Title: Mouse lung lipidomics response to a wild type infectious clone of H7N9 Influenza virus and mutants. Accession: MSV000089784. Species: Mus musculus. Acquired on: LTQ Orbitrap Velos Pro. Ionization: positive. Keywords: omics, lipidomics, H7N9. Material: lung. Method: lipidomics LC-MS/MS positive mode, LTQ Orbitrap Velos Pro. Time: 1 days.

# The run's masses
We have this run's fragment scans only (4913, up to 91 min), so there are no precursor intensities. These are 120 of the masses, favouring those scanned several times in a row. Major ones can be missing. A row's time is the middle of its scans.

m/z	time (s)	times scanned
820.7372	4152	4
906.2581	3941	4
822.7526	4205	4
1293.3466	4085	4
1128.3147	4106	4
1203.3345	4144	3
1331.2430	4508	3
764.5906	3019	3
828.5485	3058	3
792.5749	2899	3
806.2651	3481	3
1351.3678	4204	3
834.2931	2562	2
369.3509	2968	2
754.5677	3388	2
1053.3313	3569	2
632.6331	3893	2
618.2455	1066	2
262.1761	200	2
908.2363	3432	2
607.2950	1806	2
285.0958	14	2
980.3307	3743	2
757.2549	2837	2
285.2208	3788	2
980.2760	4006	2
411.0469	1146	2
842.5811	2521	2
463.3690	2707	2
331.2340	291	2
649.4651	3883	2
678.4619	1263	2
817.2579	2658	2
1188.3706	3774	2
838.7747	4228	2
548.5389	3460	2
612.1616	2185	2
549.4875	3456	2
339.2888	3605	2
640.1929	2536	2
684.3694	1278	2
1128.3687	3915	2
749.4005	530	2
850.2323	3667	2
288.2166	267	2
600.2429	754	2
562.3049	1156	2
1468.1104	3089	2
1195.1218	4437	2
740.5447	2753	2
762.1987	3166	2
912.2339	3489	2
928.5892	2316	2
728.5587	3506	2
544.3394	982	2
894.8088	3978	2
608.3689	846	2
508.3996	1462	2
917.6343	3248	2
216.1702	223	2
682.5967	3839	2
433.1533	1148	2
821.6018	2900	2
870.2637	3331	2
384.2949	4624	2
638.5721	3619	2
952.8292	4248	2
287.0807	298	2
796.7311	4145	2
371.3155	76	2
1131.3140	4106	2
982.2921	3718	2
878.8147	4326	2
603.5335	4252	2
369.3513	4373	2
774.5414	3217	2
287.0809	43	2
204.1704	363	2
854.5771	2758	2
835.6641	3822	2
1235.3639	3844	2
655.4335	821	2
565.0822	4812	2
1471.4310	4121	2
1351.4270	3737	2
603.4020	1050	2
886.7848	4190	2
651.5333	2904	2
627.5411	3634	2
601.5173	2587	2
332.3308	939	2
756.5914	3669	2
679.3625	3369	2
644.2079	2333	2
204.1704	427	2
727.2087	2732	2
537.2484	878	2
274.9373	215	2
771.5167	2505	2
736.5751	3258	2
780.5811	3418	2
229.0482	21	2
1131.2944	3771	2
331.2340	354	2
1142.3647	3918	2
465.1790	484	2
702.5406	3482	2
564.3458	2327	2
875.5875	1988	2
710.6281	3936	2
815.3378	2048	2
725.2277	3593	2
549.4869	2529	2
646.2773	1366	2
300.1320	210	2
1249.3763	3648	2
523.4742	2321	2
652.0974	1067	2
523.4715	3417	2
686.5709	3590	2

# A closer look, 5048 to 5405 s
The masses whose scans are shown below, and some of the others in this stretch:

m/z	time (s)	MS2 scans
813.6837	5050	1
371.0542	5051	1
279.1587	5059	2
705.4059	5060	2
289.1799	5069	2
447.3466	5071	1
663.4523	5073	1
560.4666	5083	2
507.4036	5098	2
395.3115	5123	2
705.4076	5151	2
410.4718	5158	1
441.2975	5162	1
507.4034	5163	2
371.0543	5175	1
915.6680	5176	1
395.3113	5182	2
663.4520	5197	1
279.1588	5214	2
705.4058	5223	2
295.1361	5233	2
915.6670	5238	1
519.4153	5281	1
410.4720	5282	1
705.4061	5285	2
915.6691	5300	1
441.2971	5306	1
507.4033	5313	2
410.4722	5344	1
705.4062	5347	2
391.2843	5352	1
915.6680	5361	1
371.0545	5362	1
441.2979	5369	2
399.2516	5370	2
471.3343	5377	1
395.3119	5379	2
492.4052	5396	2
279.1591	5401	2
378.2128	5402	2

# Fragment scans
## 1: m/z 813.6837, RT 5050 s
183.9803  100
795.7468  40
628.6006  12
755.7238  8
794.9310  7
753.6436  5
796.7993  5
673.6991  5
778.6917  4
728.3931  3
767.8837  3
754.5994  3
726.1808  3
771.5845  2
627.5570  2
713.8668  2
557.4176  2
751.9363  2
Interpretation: Tentatively the lipid SM 42:1;O3 (C47H95N2O7P, [M+H-H2O]+).
Fragment ions:
  673.6991 C45H89N2O+

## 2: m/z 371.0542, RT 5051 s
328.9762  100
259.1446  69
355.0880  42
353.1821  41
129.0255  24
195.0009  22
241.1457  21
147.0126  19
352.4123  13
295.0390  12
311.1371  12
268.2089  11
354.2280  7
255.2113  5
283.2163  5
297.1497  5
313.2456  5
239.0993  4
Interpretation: Reads as metal adduct ion. A better scan would help confirm this.

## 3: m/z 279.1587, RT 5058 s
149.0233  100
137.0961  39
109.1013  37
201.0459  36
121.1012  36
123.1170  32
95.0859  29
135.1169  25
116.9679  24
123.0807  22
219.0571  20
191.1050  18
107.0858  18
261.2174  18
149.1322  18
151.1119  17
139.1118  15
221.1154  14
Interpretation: Ion C16H23O4+, likely [M+H]+ of C16H22O4; structure open. Likely class: Benzene and substituted derivatives.
Fragment ions:
  95.0859 C7H11+
  107.0858 C8H11+
  109.1013 C8H13+
  121.1012 C9H13+
  123.0807 C8H11O+
  123.1170 C9H15+
  135.1169 C10H15+
  137.0961 C9H13O+
  139.1118 C9H15O+
  149.0233 C8H5O3+
  149.1322 C11H17+
  151.1119 C10H15O+

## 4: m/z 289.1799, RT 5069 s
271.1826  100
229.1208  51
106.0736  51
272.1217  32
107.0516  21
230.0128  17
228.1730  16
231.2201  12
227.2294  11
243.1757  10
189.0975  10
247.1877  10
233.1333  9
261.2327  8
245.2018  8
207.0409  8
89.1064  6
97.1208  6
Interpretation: Mass differences fit CH2O2 to 243.1757. No confident formula. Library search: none.

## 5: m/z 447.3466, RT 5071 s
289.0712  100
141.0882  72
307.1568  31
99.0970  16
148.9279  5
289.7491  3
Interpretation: Ion formula probably C28H47O4+. Much of the strong signal is not assigned to this ion.

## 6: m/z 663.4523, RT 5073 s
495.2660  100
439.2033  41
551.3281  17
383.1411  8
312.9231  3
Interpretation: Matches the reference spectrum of Tris(2,4-di-tert-butylphenyl)phosphate. Formula C42H63O4P, ion [M+H]+, structure CC(C)(C)c1ccc(OP(=O)(Oc2ccc(C(C)(C)C)cc2C(C)(C)C)Oc2ccc(C(C)(C)C)cc2C(C)(C)C)c(C(C)(C)C)c1.
Fragment ions:
  383.1411 C22H24O4P+
  439.2033 C26H32O4P+
  495.2660 C30H40O4P+
  551.3281 C34H48O4P+

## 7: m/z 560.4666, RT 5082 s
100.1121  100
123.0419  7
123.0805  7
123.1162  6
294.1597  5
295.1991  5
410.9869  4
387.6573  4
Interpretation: The ion is C35H62NO4+.
Fragment ions:
  100.1121 C6H14N+
  123.0805 C8H11O+
  123.1162 C9H15+

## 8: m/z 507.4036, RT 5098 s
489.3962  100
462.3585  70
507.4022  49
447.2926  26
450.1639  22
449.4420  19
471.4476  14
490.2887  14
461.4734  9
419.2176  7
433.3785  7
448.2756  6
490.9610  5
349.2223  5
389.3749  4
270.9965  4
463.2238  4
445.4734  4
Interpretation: Ion formula probably C31H55O5+.

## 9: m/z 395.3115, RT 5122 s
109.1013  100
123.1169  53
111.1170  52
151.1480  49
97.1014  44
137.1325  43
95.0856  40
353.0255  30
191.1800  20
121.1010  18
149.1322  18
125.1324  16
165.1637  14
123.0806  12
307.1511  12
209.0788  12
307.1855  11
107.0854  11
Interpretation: Small ions: 165.1637 C12H21+, 151.1480 C11H19+, 149.1322 C11H17+, 137.1325 C10H17+, 125.1324 C9H17+, 123.1169 C9H15+, 123.0806 C8H11O+, 121.1010 C9H13+, 111.1170 C8H15+, 109.1013 C8H13+, 107.0854 C8H11+, 97.1014 C7H13+, 95.0856 C7H11+. Ranked ion formulas (unconfirmed): C19H43N2O6+, score 0.14. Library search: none.

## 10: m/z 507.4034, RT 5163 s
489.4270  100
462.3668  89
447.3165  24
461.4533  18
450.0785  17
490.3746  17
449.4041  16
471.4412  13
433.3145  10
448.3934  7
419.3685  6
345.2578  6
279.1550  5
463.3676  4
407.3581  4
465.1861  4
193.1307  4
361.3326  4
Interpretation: Ion formula probably C31H55O5+. A better scan would help confirm this. Much of the strong signal is not assigned to this ion.

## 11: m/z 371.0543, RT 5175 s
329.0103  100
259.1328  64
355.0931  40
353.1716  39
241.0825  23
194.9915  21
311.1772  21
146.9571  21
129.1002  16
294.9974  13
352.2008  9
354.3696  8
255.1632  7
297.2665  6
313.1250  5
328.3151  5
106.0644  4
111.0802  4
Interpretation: Reads as metal adduct ion. A better scan would help confirm this.

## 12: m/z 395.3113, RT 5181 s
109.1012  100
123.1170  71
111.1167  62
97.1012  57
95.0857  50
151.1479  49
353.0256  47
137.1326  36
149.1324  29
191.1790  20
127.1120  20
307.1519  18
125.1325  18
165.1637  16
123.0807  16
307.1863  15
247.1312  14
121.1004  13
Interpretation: Small ions: 165.1637 C12H21+, 151.1479 C11H19+, 149.1324 C11H17+, 137.1326 C10H17+, 127.1120 C8H15O+, 125.1325 C9H17+, 123.1170 C9H15+, 123.0807 C8H11O+, 111.1167 C8H15+, 109.1012 C8H13+, 97.1012 C7H13+, 95.0857 C7H11+. No confident formula. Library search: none.

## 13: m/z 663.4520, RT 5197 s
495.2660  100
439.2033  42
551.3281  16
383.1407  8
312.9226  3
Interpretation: Level 2: Tris(2,4-di-tert-butylphenyl)phosphate | C42H63O4P | [M+H]+ | CC(C)(C)c1ccc(OP(=O)(Oc2ccc(C(C)(C)C)cc2C(C)(C)C)Oc2ccc(C(C)(C)C)cc2C(C)(C)C)c(C(C)(C)C)c1.
Fragment ions:
  383.1407 C22H24O4P+
  439.2033 C26H32O4P+
  495.2660 C30H40O4P+
  551.3281 C34H48O4P+

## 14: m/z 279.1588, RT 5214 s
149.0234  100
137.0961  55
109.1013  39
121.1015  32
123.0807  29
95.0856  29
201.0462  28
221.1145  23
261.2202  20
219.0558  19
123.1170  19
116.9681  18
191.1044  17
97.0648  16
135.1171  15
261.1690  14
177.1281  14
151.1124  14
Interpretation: The ion is C16H23O4+.
Ranked candidates for C16H22O4 [M+H]+:
  Dibutyl phthalate, CCCCOC(=O)c1ccccc1C(=O)OCCCC: 0.25
  something else: 0.75
Fragment ions:
  95.0856 C7H11+
  97.0648 C6H9O+
  109.1013 C8H13+
  121.1015 C9H13+
  123.0807 C8H11O+
  123.1170 C9H15+
  135.1171 C10H15+
  137.0961 C9H13O+
  149.0234 C8H5O3+
  151.1124 C10H15O+
  177.1281 C12H17O+

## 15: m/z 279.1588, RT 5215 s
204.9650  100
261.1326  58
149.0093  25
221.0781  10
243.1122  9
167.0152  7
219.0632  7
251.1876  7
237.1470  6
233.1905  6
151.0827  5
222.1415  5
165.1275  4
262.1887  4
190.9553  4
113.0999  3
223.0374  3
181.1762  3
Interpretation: The ion is C16H23O4+. A better scan would help confirm this. Much of the strong signal is not assigned to this ion.

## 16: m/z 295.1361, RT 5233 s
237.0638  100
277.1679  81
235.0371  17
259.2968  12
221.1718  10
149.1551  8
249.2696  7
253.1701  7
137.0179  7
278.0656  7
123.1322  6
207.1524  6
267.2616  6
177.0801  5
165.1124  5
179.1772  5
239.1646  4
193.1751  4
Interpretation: Reads as siloxane background ion. A better scan would help confirm this.

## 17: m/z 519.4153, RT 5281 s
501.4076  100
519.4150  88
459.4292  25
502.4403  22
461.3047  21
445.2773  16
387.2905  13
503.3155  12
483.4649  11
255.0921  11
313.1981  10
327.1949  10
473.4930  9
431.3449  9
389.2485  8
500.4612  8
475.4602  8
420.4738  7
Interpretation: Ion formula probably C31H55N2O4+.
Fragment ions:
  387.2905 C25H39O3+
  501.4076 C31H53N2O3+
  519.4150 C31H55N2O4+ precursor

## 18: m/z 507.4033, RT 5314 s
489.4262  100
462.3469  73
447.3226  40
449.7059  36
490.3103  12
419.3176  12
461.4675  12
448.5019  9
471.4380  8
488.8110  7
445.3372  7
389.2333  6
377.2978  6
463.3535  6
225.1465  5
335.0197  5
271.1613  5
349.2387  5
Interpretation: Ion formula probably C31H55O5+. A better scan would help confirm this. Much of the strong signal is not assigned to this ion.

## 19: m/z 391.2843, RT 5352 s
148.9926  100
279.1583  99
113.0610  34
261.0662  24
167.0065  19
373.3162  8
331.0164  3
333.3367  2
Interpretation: The ion is C24H39O4+. A better scan would help confirm this. Much of the strong signal is not assigned to this ion.

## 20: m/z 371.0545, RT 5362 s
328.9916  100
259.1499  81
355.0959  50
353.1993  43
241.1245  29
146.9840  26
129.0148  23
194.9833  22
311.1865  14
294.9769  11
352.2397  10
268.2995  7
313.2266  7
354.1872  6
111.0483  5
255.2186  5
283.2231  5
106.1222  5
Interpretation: Reads as metal adduct ion. A better scan would help confirm this.

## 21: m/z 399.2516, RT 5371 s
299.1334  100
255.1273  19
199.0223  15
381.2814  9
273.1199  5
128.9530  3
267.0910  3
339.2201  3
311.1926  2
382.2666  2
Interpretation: The ion is C18H40O7P+. A better scan would help confirm this. Much of the strong signal is not assigned to this ion.

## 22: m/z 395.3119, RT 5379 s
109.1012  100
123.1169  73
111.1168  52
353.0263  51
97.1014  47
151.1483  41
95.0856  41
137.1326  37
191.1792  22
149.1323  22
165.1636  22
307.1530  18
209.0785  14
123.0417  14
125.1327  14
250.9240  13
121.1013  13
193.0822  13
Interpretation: Small ions: 165.1636 C12H21+, 151.1483 C11H19+, 149.1323 C11H17+, 137.1326 C10H17+, 125.1327 C9H17+, 123.1169 C9H15+, 121.1013 C9H13+, 111.1168 C8H15+, 109.1012 C8H13+, 97.1014 C7H13+, 95.0856 C7H11+. No confident formula. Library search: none.

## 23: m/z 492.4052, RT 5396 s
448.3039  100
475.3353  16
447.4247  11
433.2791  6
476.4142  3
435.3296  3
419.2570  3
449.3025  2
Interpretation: Ion formula probably C30H54NO4+. A better scan would help confirm this. Much of the strong signal is not assigned to this ion.

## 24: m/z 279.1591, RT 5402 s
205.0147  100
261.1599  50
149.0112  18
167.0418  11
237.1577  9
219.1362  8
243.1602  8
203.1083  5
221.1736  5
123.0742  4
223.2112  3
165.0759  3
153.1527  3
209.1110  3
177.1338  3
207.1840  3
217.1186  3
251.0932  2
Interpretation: The ion is C16H23O4+. A better scan would help confirm this. Much of the strong signal is not assigned to this ion.

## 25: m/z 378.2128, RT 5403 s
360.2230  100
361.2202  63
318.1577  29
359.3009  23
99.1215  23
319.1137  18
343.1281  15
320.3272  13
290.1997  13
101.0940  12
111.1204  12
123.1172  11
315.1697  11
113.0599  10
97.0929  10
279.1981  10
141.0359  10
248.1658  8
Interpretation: Small ions: 123.1172 C9H15+, 113.0599 C6H9O2+. No confident formula. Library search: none.

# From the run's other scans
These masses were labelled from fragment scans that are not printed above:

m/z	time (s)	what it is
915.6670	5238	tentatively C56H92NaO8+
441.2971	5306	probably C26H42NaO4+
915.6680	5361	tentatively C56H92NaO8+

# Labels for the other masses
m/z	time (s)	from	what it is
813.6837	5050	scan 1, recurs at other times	tentatively SM 42:1;O3, C47H95N2O7P [M+H-H2O]+ (perhaps background, or a peak's tail)
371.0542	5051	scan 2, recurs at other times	probably a metal adduct ion (perhaps background, or a peak's tail)
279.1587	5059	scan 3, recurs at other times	probably C16H22O4 [M+H]+ (perhaps background, or a peak's tail)
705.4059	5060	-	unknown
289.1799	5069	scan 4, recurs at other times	unknown (perhaps background, or a peak's tail)
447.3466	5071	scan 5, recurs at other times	tentatively C28H47O4+ (the spectrum may be mixed) (perhaps background, or a peak's tail)
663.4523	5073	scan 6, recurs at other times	putatively Tris(2,4-di-tert-butylphenyl)phosphate, C42H63O4P [M+H]+, usually a lab contaminant (perhaps background, or a peak's tail)
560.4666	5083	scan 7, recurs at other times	C35H62NO4+ (perhaps background, or a peak's tail)
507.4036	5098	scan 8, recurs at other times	tentatively C31H55O5+ (perhaps background, or a peak's tail)
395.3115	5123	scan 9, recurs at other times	unknown (perhaps background, or a peak's tail)
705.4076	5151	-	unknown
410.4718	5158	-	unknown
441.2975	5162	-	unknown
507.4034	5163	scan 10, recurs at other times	tentatively C31H55O5+ (the spectrum may be mixed) (perhaps background, or a peak's tail)
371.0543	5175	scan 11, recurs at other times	probably a metal adduct ion (perhaps background, or a peak's tail)
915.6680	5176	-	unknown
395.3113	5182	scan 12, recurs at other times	unknown (perhaps background, or a peak's tail)
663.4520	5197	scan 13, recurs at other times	putatively Tris(2,4-di-tert-butylphenyl)phosphate, C42H63O4P [M+H]+, usually a lab contaminant (perhaps background, or a peak's tail)
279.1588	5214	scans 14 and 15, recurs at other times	C16H23O4+ (perhaps background, or a peak's tail)
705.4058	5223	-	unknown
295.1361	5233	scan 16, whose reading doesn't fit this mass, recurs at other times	unknown (perhaps background, or a peak's tail)
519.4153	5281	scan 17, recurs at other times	tentatively C31H55N2O4+ (perhaps background, or a peak's tail)
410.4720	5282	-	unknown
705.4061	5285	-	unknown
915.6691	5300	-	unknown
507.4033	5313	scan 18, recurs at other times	tentatively C31H55O5+ (the spectrum may be mixed) (perhaps background, or a peak's tail)
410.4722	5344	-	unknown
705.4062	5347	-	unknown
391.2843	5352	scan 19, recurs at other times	probably C24H39O4+ (the spectrum may be mixed) (perhaps background, or a peak's tail)
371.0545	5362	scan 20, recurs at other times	probably a metal adduct ion (perhaps background, or a peak's tail)
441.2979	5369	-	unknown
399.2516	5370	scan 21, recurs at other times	probably C18H40O7P+ (the spectrum may be mixed) (perhaps background, or a peak's tail)
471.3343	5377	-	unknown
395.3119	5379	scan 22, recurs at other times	unknown (perhaps background, or a peak's tail)
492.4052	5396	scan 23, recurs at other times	tentatively C30H54NO4+ (the spectrum may be mixed) (perhaps background, or a peak's tail)
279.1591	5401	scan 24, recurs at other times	probably C16H23O4+ (the spectrum may be mixed) (perhaps background, or a peak's tail)
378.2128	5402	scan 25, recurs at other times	unknown (perhaps background, or a peak's tail)